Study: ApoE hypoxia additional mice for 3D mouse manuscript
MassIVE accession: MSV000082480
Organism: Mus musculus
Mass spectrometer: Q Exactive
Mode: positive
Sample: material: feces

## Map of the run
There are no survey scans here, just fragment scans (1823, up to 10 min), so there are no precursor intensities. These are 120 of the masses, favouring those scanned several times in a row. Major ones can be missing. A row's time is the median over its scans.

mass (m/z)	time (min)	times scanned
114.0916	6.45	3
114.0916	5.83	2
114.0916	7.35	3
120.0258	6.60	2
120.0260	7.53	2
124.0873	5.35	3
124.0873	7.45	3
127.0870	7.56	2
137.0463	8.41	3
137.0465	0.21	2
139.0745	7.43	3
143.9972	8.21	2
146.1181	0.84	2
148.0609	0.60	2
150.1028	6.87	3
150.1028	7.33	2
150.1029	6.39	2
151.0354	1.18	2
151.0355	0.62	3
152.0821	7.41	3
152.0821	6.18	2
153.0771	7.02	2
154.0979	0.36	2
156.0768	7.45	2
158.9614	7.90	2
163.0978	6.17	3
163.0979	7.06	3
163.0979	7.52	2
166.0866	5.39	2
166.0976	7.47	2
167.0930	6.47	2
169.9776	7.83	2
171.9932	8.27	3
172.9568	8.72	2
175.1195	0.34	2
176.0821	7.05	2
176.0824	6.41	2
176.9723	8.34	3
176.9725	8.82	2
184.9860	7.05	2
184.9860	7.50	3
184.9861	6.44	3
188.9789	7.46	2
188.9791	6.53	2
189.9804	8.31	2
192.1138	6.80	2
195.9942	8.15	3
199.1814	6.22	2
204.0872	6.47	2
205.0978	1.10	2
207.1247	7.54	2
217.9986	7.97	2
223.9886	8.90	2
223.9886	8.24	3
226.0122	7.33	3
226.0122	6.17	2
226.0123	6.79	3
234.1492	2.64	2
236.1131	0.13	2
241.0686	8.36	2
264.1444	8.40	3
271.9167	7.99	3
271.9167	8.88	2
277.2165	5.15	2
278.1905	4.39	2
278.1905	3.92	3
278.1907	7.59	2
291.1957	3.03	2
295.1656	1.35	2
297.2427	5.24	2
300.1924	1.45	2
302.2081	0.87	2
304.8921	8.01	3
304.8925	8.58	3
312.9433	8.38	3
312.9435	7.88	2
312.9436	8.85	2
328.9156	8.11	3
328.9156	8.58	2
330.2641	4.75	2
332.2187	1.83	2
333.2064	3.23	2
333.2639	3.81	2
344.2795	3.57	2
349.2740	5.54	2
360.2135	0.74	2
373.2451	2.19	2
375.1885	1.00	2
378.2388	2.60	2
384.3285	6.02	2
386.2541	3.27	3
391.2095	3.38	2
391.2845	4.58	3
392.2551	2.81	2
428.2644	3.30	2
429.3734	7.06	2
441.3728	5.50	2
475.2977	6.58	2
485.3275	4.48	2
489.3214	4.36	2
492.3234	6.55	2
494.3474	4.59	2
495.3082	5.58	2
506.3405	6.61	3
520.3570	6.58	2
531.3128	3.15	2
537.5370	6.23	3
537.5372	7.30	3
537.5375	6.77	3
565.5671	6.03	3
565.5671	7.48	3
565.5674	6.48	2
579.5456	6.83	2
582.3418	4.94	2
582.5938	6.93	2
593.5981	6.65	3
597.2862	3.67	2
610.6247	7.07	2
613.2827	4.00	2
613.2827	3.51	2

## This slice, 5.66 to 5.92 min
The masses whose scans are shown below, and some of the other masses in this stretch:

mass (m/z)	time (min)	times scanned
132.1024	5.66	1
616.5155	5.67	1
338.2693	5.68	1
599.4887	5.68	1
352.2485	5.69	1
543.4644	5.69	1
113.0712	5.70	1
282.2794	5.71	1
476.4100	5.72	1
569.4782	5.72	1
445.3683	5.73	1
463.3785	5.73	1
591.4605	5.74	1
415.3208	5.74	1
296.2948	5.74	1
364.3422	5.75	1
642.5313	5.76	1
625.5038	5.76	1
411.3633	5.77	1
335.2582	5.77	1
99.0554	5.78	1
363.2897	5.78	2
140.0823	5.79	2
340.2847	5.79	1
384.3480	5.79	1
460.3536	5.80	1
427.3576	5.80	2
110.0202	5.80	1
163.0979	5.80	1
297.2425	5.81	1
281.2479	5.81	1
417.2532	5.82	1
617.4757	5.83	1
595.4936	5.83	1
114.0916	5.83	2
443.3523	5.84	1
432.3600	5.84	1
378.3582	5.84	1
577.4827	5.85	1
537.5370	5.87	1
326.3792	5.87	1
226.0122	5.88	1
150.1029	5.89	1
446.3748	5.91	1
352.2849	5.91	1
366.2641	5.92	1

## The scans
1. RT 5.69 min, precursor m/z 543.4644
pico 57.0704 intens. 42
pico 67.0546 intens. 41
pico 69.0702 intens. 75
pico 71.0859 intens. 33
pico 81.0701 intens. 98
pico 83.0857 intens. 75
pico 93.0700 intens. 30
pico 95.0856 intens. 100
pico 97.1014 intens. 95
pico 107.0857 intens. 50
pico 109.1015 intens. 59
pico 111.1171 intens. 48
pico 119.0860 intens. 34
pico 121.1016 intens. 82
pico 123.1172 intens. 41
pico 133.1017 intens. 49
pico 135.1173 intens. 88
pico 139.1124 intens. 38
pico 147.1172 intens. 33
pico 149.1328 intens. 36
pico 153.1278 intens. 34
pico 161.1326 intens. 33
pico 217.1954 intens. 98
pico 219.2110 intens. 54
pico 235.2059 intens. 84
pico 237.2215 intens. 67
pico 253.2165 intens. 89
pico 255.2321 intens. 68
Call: Small ions: 161.1326 C12H17+, 153.1278 C10H17O+, 149.1328 C11H17+, 147.1172 C11H15+, 139.1124 C9H15O+, 135.1173 C10H15+, 133.1017 C10H13+, 123.1172 C9H15+, 121.1016 C9H13+, 119.0860 C9H11+, 111.1171 C8H15+, 109.1015 C8H13+, 107.0857 C8H11+, 97.1014 C7H13+, 95.0856 C7H11+, 93.0700 C7H9+, 83.0857 C6H11+, 81.0701 C6H9+, 71.0859 C5H11+, 69.0702 C5H9+, 67.0546 C5H7+, 57.0704 C4H9+.

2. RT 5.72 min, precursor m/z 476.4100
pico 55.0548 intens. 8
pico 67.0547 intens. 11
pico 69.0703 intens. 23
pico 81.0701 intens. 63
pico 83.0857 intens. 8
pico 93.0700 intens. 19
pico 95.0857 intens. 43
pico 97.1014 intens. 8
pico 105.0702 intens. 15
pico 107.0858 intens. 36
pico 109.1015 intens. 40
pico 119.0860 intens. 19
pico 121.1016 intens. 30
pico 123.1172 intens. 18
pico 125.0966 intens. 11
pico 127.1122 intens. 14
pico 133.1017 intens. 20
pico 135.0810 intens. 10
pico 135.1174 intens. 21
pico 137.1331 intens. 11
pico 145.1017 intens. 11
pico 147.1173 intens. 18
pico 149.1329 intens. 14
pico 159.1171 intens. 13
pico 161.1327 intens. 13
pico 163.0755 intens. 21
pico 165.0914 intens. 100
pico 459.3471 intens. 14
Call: Ion C30H54NO3+, likely [M+NH4]+ of C30H50O3; structure open. (p = 0.93). Class: Prenol lipids.
Assigned peaks: 165.0914 C10H13O2+; 163.0755 C10H11O2+; 161.1327 C12H17+; 159.1171 C12H15+; 149.1329 C11H17+; 147.1173 C11H15+; 145.1017 C11H13+; 137.1331 C10H17+; 135.1174 C10H15+; 135.0810 C9H11O+; 133.1017 C10H13+; 127.1122 C8H15O+; 125.0966 C8H13O+; 123.1172 C9H15+; 121.1016 C9H13+; 119.0860 C9H11+; 109.1015 C8H13+; 107.0858 C8H11+; 105.0702 C8H9+; 97.1014 C7H13+; 95.0857 C7H11+; 93.0700 C7H9+; 83.0857 C6H11+; 81.0701 C6H9+; 69.0703 C5H9+; 67.0547 C5H7+; 55.0548 C4H7+

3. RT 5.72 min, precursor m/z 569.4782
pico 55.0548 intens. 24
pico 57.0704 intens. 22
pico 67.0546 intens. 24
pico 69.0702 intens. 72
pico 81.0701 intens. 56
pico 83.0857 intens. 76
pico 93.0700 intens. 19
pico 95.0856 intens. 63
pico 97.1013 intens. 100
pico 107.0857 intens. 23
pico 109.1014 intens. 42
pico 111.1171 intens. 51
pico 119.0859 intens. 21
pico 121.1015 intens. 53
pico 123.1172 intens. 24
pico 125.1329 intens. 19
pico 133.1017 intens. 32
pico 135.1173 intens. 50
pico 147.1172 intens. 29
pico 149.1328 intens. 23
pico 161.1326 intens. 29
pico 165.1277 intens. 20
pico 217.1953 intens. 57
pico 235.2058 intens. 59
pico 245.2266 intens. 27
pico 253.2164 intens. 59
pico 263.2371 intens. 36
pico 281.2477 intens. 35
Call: Best ion formula, uncertain: C34H65O6+. (p = 0.85).
Assigned peaks: 281.2477 C18H33O2+; 263.2371 C18H31O+; 253.2164 C16H29O2+; 245.2266 C18H29+; 235.2058 C16H27O+; 217.1953 C16H25+; 165.1277 C11H17O+; 161.1326 C12H17+; 149.1328 C11H17+; 147.1172 C11H15+; 135.1173 C10H15+; 133.1017 C10H13+; 125.1329 C9H17+; 123.1172 C9H15+; 121.1015 C9H13+; 119.0859 C9H11+; 111.1171 C8H15+; 109.1014 C8H13+; 107.0857 C8H11+; 97.1013 C7H13+; 95.0856 C7H11+; 93.0700 C7H9+; 83.0857 C6H11+; 81.0701 C6H9+; 69.0702 C5H9+; 67.0546 C5H7+; 57.0704 C4H9+; 55.0548 C4H7+

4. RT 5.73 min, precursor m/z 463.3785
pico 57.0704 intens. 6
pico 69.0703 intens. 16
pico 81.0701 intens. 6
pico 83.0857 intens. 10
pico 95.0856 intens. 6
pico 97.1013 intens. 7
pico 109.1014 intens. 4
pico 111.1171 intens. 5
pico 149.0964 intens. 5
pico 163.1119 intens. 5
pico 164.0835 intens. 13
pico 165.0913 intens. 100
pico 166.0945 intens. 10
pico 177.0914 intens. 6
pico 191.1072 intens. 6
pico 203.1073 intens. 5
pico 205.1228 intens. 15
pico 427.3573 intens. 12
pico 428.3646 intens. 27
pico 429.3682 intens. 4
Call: Ion formula C29H51O4+; adduct and structure open. (p = 1.00). Class: Prenol lipids.
Assigned peaks: 428.3646 C29H48O2+•; 427.3573 C29H47O2+; 205.1228 C13H17O2+; 203.1073 C13H15O2+; 191.1072 C12H15O2+; 177.0914 C11H13O2+; 165.0913 C10H13O2+; 164.0835 C10H12O2+•; 163.1119 C11H15O+; 149.0964 C10H13O+; 111.1171 C8H15+; 109.1014 C8H13+; 97.1013 C7H13+; 95.0856 C7H11+; 83.0857 C6H11+; 81.0701 C6H9+; 69.0703 C5H9+; 57.0704 C4H9+

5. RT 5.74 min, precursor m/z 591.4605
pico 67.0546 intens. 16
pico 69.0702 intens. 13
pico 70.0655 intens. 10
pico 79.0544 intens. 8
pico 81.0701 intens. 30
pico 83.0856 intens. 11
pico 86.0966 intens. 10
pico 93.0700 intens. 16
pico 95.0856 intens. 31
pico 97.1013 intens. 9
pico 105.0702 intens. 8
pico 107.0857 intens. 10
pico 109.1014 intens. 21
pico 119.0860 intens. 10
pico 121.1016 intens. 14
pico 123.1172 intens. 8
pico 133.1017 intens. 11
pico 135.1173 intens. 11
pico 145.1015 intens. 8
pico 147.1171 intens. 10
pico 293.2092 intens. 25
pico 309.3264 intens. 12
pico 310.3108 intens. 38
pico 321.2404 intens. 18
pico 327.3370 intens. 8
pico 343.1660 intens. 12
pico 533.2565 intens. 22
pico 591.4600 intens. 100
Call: Small ions: 147.1171 C11H15+, 145.1015 C11H13+, 135.1173 C10H15+, 133.1017 C10H13+, 123.1172 C9H15+, 121.1016 C9H13+, 119.0860 C9H11+, 109.1014 C8H13+, 107.0857 C8H11+, 105.0702 C8H9+, 97.1013 C7H13+, 95.0856 C7H11+, 93.0700 C7H9+, 86.0966 C5H12N+, 83.0856 C6H11+, 81.0701 C6H9+, 79.0544 C6H7+, 70.0655 C4H8N+, 69.0702 C5H9+, 67.0546 C5H7+. Possible markers: 86.0966 (leucine or isoleucine immonium), 70.0655 (proline immonium).

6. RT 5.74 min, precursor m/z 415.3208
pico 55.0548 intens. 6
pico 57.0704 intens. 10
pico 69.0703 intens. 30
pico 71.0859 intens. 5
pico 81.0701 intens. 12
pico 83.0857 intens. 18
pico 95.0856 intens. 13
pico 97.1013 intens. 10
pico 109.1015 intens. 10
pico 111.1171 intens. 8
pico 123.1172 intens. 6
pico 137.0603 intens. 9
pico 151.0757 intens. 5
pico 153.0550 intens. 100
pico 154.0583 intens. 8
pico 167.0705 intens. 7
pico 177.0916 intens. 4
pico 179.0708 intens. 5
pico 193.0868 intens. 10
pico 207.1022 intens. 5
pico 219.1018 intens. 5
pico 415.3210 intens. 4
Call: Ion formula C27H43O3+; adduct and structure open. (p = 0.99). Class: Prenol lipids.
Assigned peaks: 415.3210 C27H43O3+ precursor; 219.1018 C13H15O3+; 207.1022 C12H15O3+; 193.0868 C11H13O3+; 179.0708 C10H11O3+; 177.0916 C11H13O2+; 167.0705 C9H11O3+; 153.0550 C8H9O3+; 151.0757 C9H11O2+; 137.0603 C8H9O2+; 123.1172 C9H15+; 111.1171 C8H15+; 109.1015 C8H13+; 97.1013 C7H13+; 95.0856 C7H11+; 83.0857 C6H11+; 81.0701 C6H9+; 71.0859 C5H11+; 69.0703 C5H9+; 57.0704 C4H9+; 55.0548 C4H7+

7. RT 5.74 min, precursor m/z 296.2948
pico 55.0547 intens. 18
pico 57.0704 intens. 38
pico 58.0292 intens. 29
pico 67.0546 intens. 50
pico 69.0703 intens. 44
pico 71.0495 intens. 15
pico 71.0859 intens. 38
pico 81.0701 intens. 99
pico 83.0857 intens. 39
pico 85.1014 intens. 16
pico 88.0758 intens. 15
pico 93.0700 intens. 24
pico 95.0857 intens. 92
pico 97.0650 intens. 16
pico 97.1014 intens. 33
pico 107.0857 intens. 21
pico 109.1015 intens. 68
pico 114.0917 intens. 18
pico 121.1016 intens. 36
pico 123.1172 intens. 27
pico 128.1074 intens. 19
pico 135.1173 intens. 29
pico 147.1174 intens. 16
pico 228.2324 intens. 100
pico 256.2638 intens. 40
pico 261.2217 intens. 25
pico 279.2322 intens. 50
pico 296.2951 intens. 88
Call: Ion C19H38NO+, likely [M+H]+ of C19H37NO; structure open. (p = 0.75).
Assigned peaks: 296.2951 C19H38NO+ precursor; 256.2638 C16H34NO+; 228.2324 C14H30NO+; 147.1174 C11H15+; 135.1173 C10H15+; 128.1074 C7H14NO+; 123.1172 C9H15+; 121.1016 C9H13+; 114.0917 C6H12NO+; 109.1015 C8H13+; 107.0857 C8H11+; 97.1014 C7H13+; 97.0650 C6H9O+; 95.0857 C7H11+; 93.0700 C7H9+; 88.0758 C4H10NO+; 85.1014 C6H13+; 83.0857 C6H11+; 81.0701 C6H9+; 71.0859 C5H11+; 71.0495 C4H7O+; 69.0703 C5H9+; 67.0546 C5H7+; 58.0292 C2H4NO+; 57.0704 C4H9+; 55.0547 C4H7+

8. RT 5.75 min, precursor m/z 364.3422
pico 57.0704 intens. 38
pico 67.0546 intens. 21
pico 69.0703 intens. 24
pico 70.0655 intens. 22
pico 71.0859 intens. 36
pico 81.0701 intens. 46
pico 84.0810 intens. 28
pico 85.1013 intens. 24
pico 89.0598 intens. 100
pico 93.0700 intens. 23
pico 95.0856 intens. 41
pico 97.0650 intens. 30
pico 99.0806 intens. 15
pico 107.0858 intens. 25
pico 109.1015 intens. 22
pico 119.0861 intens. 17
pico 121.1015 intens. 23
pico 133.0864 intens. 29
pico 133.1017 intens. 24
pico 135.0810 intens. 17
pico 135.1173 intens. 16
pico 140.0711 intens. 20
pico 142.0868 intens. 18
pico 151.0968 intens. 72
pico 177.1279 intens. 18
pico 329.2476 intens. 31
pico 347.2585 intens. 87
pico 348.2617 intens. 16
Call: Ion formula C20H46NO4+; adduct and structure open. (p = 0.97). Class: Organooxygen compounds. A better scan would help confirm this.
Assigned peaks: 151.0968 C6H15O4+; 135.1173 C10H15+; 133.1017 C10H13+; 121.1015 C9H13+; 119.0861 C9H11+; 109.1015 C8H13+; 107.0858 C8H11+; 99.0806 C6H11O+; 97.0650 C6H9O+; 95.0856 C7H11+; 93.0700 C7H9+; 85.1013 C6H13+; 81.0701 C6H9+; 71.0859 C5H11+; 69.0703 C5H9+; 67.0546 C5H7+; 57.0704 C4H9+

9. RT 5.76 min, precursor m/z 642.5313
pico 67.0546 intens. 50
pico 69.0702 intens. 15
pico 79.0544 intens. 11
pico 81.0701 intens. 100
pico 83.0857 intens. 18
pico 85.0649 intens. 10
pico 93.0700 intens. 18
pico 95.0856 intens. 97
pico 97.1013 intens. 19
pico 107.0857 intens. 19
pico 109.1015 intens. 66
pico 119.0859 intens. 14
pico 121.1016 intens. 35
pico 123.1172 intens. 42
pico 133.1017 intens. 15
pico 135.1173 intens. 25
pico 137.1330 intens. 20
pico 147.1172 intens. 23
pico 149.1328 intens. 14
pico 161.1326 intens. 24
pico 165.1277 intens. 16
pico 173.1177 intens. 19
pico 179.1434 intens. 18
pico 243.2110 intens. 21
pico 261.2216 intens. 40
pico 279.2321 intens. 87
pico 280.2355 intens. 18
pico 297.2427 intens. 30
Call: Best ion formula, uncertain: C37H72NO7+. (p = 0.52).
Assigned peaks: 297.2427 C18H33O3+; 279.2321 C18H31O2+; 261.2216 C18H29O+; 243.2110 C18H27+; 179.1434 C12H19O+; 173.1177 C9H17O3+; 165.1277 C11H17O+; 161.1326 C12H17+; 149.1328 C11H17+; 147.1172 C11H15+; 137.1330 C10H17+; 135.1173 C10H15+; 133.1017 C10H13+; 123.1172 C9H15+; 121.1016 C9H13+; 119.0859 C9H11+; 109.1015 C8H13+; 107.0857 C8H11+; 97.1013 C7H13+; 95.0856 C7H11+; 93.0700 C7H9+; 85.0649 C5H9O+; 83.0857 C6H11+; 81.0701 C6H9+; 79.0544 C6H7+; 69.0702 C5H9+; 67.0546 C5H7+

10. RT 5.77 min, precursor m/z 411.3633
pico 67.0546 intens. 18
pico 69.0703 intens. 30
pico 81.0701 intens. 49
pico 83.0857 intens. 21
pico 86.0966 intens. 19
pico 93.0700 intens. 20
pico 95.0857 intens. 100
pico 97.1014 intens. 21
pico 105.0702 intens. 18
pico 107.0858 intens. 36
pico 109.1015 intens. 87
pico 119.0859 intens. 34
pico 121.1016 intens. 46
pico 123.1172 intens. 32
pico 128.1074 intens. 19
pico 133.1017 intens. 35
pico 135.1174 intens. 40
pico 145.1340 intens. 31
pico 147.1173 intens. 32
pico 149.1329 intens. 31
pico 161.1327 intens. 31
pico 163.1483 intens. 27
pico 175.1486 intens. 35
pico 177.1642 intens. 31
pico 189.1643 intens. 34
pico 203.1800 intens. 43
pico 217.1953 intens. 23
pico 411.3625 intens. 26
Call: The ion is best explained as C29H47O+.
Assigned peaks: 411.3625 C29H47O+ precursor; 217.1953 C16H25+; 203.1800 C15H23+; 189.1643 C14H21+; 177.1642 C13H21+; 175.1486 C13H19+; 163.1483 C12H19+; 161.1327 C12H17+; 149.1329 C11H17+; 147.1173 C11H15+; 135.1174 C10H15+; 133.1017 C10H13+; 123.1172 C9H15+; 121.1016 C9H13+; 119.0859 C9H11+; 109.1015 C8H13+; 107.0858 C8H11+; 105.0702 C8H9+; 97.1014 C7H13+; 95.0857 C7H11+; 93.0700 C7H9+; 83.0857 C6H11+; 81.0701 C6H9+; 69.0703 C5H9+; 67.0546 C5H7+

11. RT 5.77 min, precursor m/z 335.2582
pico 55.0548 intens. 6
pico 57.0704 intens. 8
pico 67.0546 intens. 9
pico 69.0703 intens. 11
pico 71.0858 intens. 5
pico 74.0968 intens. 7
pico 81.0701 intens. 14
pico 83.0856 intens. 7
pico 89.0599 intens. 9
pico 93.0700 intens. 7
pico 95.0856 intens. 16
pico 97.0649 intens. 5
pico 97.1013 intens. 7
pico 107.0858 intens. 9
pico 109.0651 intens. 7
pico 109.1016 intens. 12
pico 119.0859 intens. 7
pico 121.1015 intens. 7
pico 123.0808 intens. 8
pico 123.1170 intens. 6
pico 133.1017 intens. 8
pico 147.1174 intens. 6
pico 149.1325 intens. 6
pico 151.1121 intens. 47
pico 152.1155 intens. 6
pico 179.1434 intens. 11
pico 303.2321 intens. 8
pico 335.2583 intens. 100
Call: Ion formula C21H35O3+; adduct and structure open. (p = 0.99).
Assigned peaks: 335.2583 C21H35O3+ precursor; 303.2321 C20H31O2+; 179.1434 C12H19O+; 151.1121 C10H15O+; 149.1325 C11H17+; 147.1174 C11H15+; 133.1017 C10H13+; 123.1170 C9H15+; 123.0808 C8H11O+; 121.1015 C9H13+; 119.0859 C9H11+; 109.1016 C8H13+; 109.0651 C7H9O+; 107.0858 C8H11+; 97.1013 C7H13+; 97.0649 C6H9O+; 95.0856 C7H11+; 93.0700 C7H9+; 83.0856 C6H11+; 81.0701 C6H9+; 71.0858 C5H11+; 69.0703 C5H9+; 67.0546 C5H7+; 57.0704 C4H9+; 55.0548 C4H7+

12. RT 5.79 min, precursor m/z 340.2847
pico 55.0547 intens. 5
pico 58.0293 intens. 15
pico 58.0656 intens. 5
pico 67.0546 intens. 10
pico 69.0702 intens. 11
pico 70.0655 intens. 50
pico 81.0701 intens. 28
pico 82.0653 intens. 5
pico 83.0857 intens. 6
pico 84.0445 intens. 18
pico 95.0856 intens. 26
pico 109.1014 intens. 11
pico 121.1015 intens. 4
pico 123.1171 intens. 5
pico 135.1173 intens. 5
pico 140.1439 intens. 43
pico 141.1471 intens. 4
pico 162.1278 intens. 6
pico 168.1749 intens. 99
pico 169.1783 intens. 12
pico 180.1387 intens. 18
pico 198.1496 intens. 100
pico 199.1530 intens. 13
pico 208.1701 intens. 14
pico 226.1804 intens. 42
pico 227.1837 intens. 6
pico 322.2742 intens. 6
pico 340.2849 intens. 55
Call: Ion formula C20H38NO3+; adduct and structure open. (p = 0.99).
Assigned peaks: 340.2849 C20H38NO3+ precursor; 322.2742 C20H36NO2+; 226.1804 C13H24NO2+; 208.1701 C13H22NO+; 198.1496 C11H20NO2+; 180.1387 C11H18NO+; 168.1749 C11H22N+; 162.1278 C11H16N+; 140.1439 C9H18N+; 135.1173 C10H15+; 123.1171 C9H15+; 121.1015 C9H13+; 109.1014 C8H13+; 95.0856 C7H11+; 84.0445 C4H6NO+; 83.0857 C6H11+; 82.0653 C5H8N+; 81.0701 C6H9+; 70.0655 C4H8N+; 69.0702 C5H9+; 67.0546 C5H7+; 58.0656 C3H8N+; 58.0293 C2H4NO+; 55.0547 C4H7+

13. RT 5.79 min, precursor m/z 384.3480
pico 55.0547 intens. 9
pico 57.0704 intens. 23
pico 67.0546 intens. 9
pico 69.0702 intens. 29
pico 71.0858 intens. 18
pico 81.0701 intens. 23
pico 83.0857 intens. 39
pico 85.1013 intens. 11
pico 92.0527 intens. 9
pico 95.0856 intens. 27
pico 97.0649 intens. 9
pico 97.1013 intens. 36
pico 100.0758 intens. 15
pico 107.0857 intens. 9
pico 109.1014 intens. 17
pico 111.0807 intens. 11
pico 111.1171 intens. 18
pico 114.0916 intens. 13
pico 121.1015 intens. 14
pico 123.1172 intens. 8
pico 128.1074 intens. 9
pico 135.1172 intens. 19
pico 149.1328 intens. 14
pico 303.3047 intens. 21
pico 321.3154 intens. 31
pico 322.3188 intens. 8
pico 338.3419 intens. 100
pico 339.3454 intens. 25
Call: Ion C23H46NO3+, likely [M+H]+ of C23H45NO3; structure open. (p = 0.95).
Assigned peaks: 338.3419 C22H44NO+; 321.3154 C22H41O+; 303.3047 C22H39+; 149.1328 C11H17+; 135.1172 C10H15+; 128.1074 C7H14NO+; 123.1172 C9H15+; 121.1015 C9H13+; 114.0916 C6H12NO+; 111.1171 C8H15+; 111.0807 C7H11O+; 109.1014 C8H13+; 107.0857 C8H11+; 100.0758 C5H10NO+; 97.1013 C7H13+; 97.0649 C6H9O+; 95.0856 C7H11+; 85.1013 C6H13+; 83.0857 C6H11+; 81.0701 C6H9+; 71.0858 C5H11+; 69.0702 C5H9+; 67.0546 C5H7+; 57.0704 C4H9+; 55.0547 C4H7+
Ranked candidates for C23H45NO3 [M+H]+: 23-amino-23-oxotricosanoic acid, NC(=O)CCCCCCCCCCCCCCCCCCCCCC(=O)O (14%); none of these (86%)

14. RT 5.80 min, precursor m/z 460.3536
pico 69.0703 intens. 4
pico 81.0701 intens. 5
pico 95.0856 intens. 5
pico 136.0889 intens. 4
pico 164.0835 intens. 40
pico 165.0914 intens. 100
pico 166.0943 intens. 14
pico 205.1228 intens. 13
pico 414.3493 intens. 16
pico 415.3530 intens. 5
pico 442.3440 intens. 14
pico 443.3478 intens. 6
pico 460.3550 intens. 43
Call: Formula only (level 4): C27H45N3O3, [M+H]+.
Assigned peaks: 460.3550 C27H46N3O3+ precursor; 442.3440 C27H44N3O2+; 414.3493 C26H44N3O+; 205.1228 C13H17O2+; 165.0914 C10H13O2+; 164.0835 C10H12O2+•; 95.0856 C7H11+; 81.0701 C6H9+; 69.0703 C5H9+

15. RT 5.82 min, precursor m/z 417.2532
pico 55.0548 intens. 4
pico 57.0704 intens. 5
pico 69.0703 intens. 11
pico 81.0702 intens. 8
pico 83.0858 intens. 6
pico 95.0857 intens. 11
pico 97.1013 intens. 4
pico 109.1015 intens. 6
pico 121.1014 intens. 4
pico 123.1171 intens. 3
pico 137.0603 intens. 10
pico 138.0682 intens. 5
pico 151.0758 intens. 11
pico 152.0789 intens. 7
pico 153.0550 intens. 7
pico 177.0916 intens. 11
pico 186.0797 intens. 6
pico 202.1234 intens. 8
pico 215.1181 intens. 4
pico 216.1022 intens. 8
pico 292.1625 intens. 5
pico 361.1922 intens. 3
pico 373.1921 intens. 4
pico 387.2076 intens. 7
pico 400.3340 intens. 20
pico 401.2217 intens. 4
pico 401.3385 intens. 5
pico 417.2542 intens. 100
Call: Neutral losses: C4H8 to 361.1922. Small ions: 153.0550 C8H9O3+, 151.0758 C9H11O2+, 137.0603 C8H9O2+, 123.1171 C9H15+, 121.1014 C9H13+, 109.1015 C8H13+, 97.1013 C7H13+, 95.0857 C7H11+, 83.0858 C6H11+, 81.0702 C6H9+, 69.0703 C5H9+, 57.0704 C4H9+, 55.0548 C4H7+.

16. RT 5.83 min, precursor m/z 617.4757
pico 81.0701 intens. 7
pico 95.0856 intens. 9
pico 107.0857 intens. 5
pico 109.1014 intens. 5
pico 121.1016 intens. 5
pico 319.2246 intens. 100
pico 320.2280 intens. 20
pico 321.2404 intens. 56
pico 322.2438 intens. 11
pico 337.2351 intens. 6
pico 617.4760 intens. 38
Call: Ion C36H66NaO6+, likely [M+Na]+ of C36H66O6; structure open. (p = 0.73).
Assigned peaks: 617.4760 C36H66NaO6+ precursor; 337.2351 C18H34NaO4+; 321.2404 C18H34NaO3+; 319.2246 C18H32NaO3+; 121.1016 C9H13+; 109.1014 C8H13+; 107.0857 C8H11+; 95.0856 C7H11+; 81.0701 C6H9+

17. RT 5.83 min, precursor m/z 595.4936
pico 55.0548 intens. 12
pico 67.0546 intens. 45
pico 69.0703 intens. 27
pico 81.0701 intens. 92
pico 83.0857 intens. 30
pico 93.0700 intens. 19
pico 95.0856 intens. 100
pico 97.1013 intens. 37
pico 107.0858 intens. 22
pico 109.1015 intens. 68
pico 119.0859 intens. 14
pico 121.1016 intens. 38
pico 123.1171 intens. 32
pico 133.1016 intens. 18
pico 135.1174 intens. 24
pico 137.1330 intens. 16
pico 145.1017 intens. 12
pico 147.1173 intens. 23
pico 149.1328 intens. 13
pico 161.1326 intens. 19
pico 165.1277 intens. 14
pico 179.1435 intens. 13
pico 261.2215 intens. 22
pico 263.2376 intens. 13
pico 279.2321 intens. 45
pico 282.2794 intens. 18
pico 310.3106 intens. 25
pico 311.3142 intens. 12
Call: Appears at about the same time as scan 16, and together they fit one molecule, C36H66O6, as [M+Na]+ there and [M+H]+ here. That would make the ion C36H67O6+.
Assigned peaks: 279.2321 C18H31O2+; 263.2376 C18H31O+; 261.2215 C18H29O+; 179.1435 C12H19O+; 165.1277 C11H17O+; 161.1326 C12H17+; 149.1328 C11H17+; 147.1173 C11H15+; 145.1017 C11H13+; 137.1330 C10H17+; 135.1174 C10H15+; 133.1016 C10H13+; 123.1171 C9H15+; 121.1016 C9H13+; 119.0859 C9H11+; 109.1015 C8H13+; 107.0858 C8H11+; 97.1013 C7H13+; 95.0856 C7H11+; 93.0700 C7H9+; 83.0857 C6H11+; 81.0701 C6H9+; 69.0703 C5H9+; 67.0546 C5H7+; 55.0548 C4H7+

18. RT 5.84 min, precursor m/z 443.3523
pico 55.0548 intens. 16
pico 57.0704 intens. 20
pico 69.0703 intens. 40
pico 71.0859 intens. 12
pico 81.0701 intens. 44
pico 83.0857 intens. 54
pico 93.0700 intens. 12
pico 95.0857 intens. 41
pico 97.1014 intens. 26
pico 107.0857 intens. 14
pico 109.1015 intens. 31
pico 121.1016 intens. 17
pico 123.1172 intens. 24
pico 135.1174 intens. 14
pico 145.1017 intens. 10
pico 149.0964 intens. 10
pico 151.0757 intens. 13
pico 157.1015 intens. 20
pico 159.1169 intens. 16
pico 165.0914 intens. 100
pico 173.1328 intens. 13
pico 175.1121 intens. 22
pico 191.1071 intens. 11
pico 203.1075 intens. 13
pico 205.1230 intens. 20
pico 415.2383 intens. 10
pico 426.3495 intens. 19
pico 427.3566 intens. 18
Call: Ion formula C29H47O3+; adduct and structure open. (p = 1.00).
Assigned peaks: 426.3495 C29H46O2+•; 205.1230 C13H17O2+; 203.1075 C13H15O2+; 191.1071 C12H15O2+; 175.1121 C12H15O+; 173.1328 C13H17+; 165.0914 C10H13O2+; 159.1169 C12H15+; 157.1015 C12H13+; 151.0757 C9H11O2+; 149.0964 C10H13O+; 145.1017 C11H13+; 135.1174 C10H15+; 123.1172 C9H15+; 121.1016 C9H13+; 109.1015 C8H13+; 107.0857 C8H11+; 97.1014 C7H13+; 95.0857 C7H11+; 93.0700 C7H9+; 83.0857 C6H11+; 81.0701 C6H9+; 71.0859 C5H11+; 69.0703 C5H9+; 57.0704 C4H9+; 55.0548 C4H7+

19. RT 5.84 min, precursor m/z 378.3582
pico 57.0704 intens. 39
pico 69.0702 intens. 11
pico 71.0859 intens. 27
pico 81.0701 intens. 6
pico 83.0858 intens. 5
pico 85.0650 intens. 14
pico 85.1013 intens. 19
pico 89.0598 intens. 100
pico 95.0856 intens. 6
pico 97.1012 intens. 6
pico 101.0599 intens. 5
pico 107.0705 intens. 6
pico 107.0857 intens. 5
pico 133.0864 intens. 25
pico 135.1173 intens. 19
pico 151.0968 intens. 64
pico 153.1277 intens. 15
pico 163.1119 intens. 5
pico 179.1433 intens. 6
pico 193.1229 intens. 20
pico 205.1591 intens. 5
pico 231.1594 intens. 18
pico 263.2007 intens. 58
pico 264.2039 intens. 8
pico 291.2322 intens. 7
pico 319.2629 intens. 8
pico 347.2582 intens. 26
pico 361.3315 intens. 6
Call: Ion C21H48NO4+, likely [M+NH4]+ of C21H44O4; structure open. (p = 0.98). Class: Organooxygen compounds.
Assigned peaks: 361.3315 C21H45O4+; 179.1433 C12H19O+; 153.1277 C10H17O+; 151.0968 C6H15O4+; 135.1173 C10H15+; 107.0857 C8H11+; 107.0705 C4H11O3+; 101.0599 C5H9O2+; 97.1012 C7H13+; 95.0856 C7H11+; 85.1013 C6H13+; 85.0650 C5H9O+; 83.0858 C6H11+; 81.0701 C6H9+; 71.0859 C5H11+; 69.0702 C5H9+; 57.0704 C4H9+
Ranked candidates for C21H44O4 [M+NH4]+: 2-[2-(2-pentadecoxyethoxy)ethoxy]ethanol, CCCCCCCCCCCCCCCOCCOCCOCCO (48%); none of these (52%)

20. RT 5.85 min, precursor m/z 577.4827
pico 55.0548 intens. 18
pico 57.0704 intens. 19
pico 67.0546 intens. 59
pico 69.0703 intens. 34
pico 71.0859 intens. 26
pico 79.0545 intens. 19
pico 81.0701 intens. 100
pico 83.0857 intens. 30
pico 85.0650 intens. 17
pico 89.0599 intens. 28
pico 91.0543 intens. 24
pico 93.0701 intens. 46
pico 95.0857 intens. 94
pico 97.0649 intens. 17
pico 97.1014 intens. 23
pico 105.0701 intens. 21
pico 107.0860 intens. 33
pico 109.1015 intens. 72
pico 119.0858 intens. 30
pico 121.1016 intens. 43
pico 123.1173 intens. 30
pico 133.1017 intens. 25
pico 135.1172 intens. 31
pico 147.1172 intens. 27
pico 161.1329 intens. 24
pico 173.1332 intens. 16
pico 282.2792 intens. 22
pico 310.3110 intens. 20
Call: Best ion formula, uncertain: C36H65O5+. The call may need more than this one scan. (p = 0.69).
Assigned peaks: 173.1332 C13H17+; 161.1329 C12H17+; 147.1172 C11H15+; 135.1172 C10H15+; 133.1017 C10H13+; 123.1173 C9H15+; 121.1016 C9H13+; 119.0858 C9H11+; 109.1015 C8H13+; 107.0860 C8H11+; 105.0701 C8H9+; 97.1014 C7H13+; 97.0649 C6H9O+; 95.0857 C7H11+; 93.0701 C7H9+; 91.0543 C7H7+; 85.0650 C5H9O+; 83.0857 C6H11+; 81.0701 C6H9+; 79.0545 C6H7+; 71.0859 C5H11+; 69.0703 C5H9+; 67.0546 C5H7+; 57.0704 C4H9+; 55.0548 C4H7+

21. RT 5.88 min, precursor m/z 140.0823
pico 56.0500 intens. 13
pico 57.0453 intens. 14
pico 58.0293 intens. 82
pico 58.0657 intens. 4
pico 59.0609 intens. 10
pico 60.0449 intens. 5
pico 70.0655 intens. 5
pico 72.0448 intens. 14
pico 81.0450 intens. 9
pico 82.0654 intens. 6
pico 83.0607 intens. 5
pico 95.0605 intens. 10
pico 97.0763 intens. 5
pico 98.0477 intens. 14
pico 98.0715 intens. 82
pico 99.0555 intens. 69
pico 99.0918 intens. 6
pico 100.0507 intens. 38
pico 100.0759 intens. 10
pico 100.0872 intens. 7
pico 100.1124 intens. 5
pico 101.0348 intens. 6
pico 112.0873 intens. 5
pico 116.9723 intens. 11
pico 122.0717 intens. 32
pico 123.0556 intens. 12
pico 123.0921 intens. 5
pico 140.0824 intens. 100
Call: Ion formula C6H10N3O+; adduct and structure open. (p = 0.96).
Assigned peaks: 140.0824 C6H10N3O+ precursor; 123.0556 C6H7N2O+; 122.0717 C6H8N3+; 112.0873 C5H10N3+; 100.0759 C5H10NO+; 100.0507 C3H6N3O+; 99.0555 C4H7N2O+; 98.0715 C4H8N3+; 97.0763 C5H9N2+; 95.0605 C5H7N2+; 83.0607 C4H7N2+; 82.0654 C5H8N+; 81.0450 C4H5N2+; 72.0448 C3H6NO+; 70.0655 C4H8N+; 60.0449 C2H6NO+; 59.0609 C2H7N2+; 58.0657 C3H8N+; 58.0293 C2H4NO+; 57.0453 C2H5N2+; 56.0500 C3H6N+

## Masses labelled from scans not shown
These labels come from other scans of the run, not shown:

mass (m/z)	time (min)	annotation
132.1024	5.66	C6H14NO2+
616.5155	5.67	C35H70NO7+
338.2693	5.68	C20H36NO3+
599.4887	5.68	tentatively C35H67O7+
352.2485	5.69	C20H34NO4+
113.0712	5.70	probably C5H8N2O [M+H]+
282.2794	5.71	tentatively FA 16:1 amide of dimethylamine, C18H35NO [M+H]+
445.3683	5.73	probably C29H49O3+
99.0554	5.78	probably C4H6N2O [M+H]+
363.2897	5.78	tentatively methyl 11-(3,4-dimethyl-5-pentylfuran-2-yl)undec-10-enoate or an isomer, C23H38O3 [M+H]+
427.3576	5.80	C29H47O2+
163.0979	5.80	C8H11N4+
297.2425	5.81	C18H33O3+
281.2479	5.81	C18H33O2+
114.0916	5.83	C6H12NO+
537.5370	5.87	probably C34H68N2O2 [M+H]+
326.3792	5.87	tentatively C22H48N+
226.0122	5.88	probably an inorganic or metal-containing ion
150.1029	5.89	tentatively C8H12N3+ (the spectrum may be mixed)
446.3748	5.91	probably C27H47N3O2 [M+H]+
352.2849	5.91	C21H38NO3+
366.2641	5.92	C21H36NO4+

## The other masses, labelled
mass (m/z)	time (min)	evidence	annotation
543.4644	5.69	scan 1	unlabelled
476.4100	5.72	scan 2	probably C30H50O3 [M+NH4]+
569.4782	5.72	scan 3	tentatively C34H65O6+
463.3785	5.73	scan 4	C29H51O4+
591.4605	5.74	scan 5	unlabelled
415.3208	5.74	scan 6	C27H43O3+
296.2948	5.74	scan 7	probably C19H37NO [M+H]+
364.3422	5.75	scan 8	probably C20H46NO4+
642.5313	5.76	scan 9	tentatively C37H72NO7+
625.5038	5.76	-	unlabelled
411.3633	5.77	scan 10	C29H47O+
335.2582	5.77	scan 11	C21H35O3+
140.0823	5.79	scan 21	C6H10N3O+
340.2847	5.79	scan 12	C20H38NO3+
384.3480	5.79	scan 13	probably C23H45NO3 [M+H]+
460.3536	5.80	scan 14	probably C27H45N3O3 [M+H]+
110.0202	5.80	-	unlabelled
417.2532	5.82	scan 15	unlabelled
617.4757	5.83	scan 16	probably C36H66O6 [M+Na]+
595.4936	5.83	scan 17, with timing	probably [M+H]+ of the molecule that gives 617.4757 (C36H66O6)
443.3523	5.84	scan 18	C29H47O3+
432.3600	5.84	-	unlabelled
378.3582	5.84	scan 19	probably C21H44O4 [M+NH4]+
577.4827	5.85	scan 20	tentatively C36H65O5+

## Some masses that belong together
- At 5.83 min, 2 masses probably come from one molecule, C36H66O6: 617.4757 [M+Na]+ and 595.4936 [M+H]+.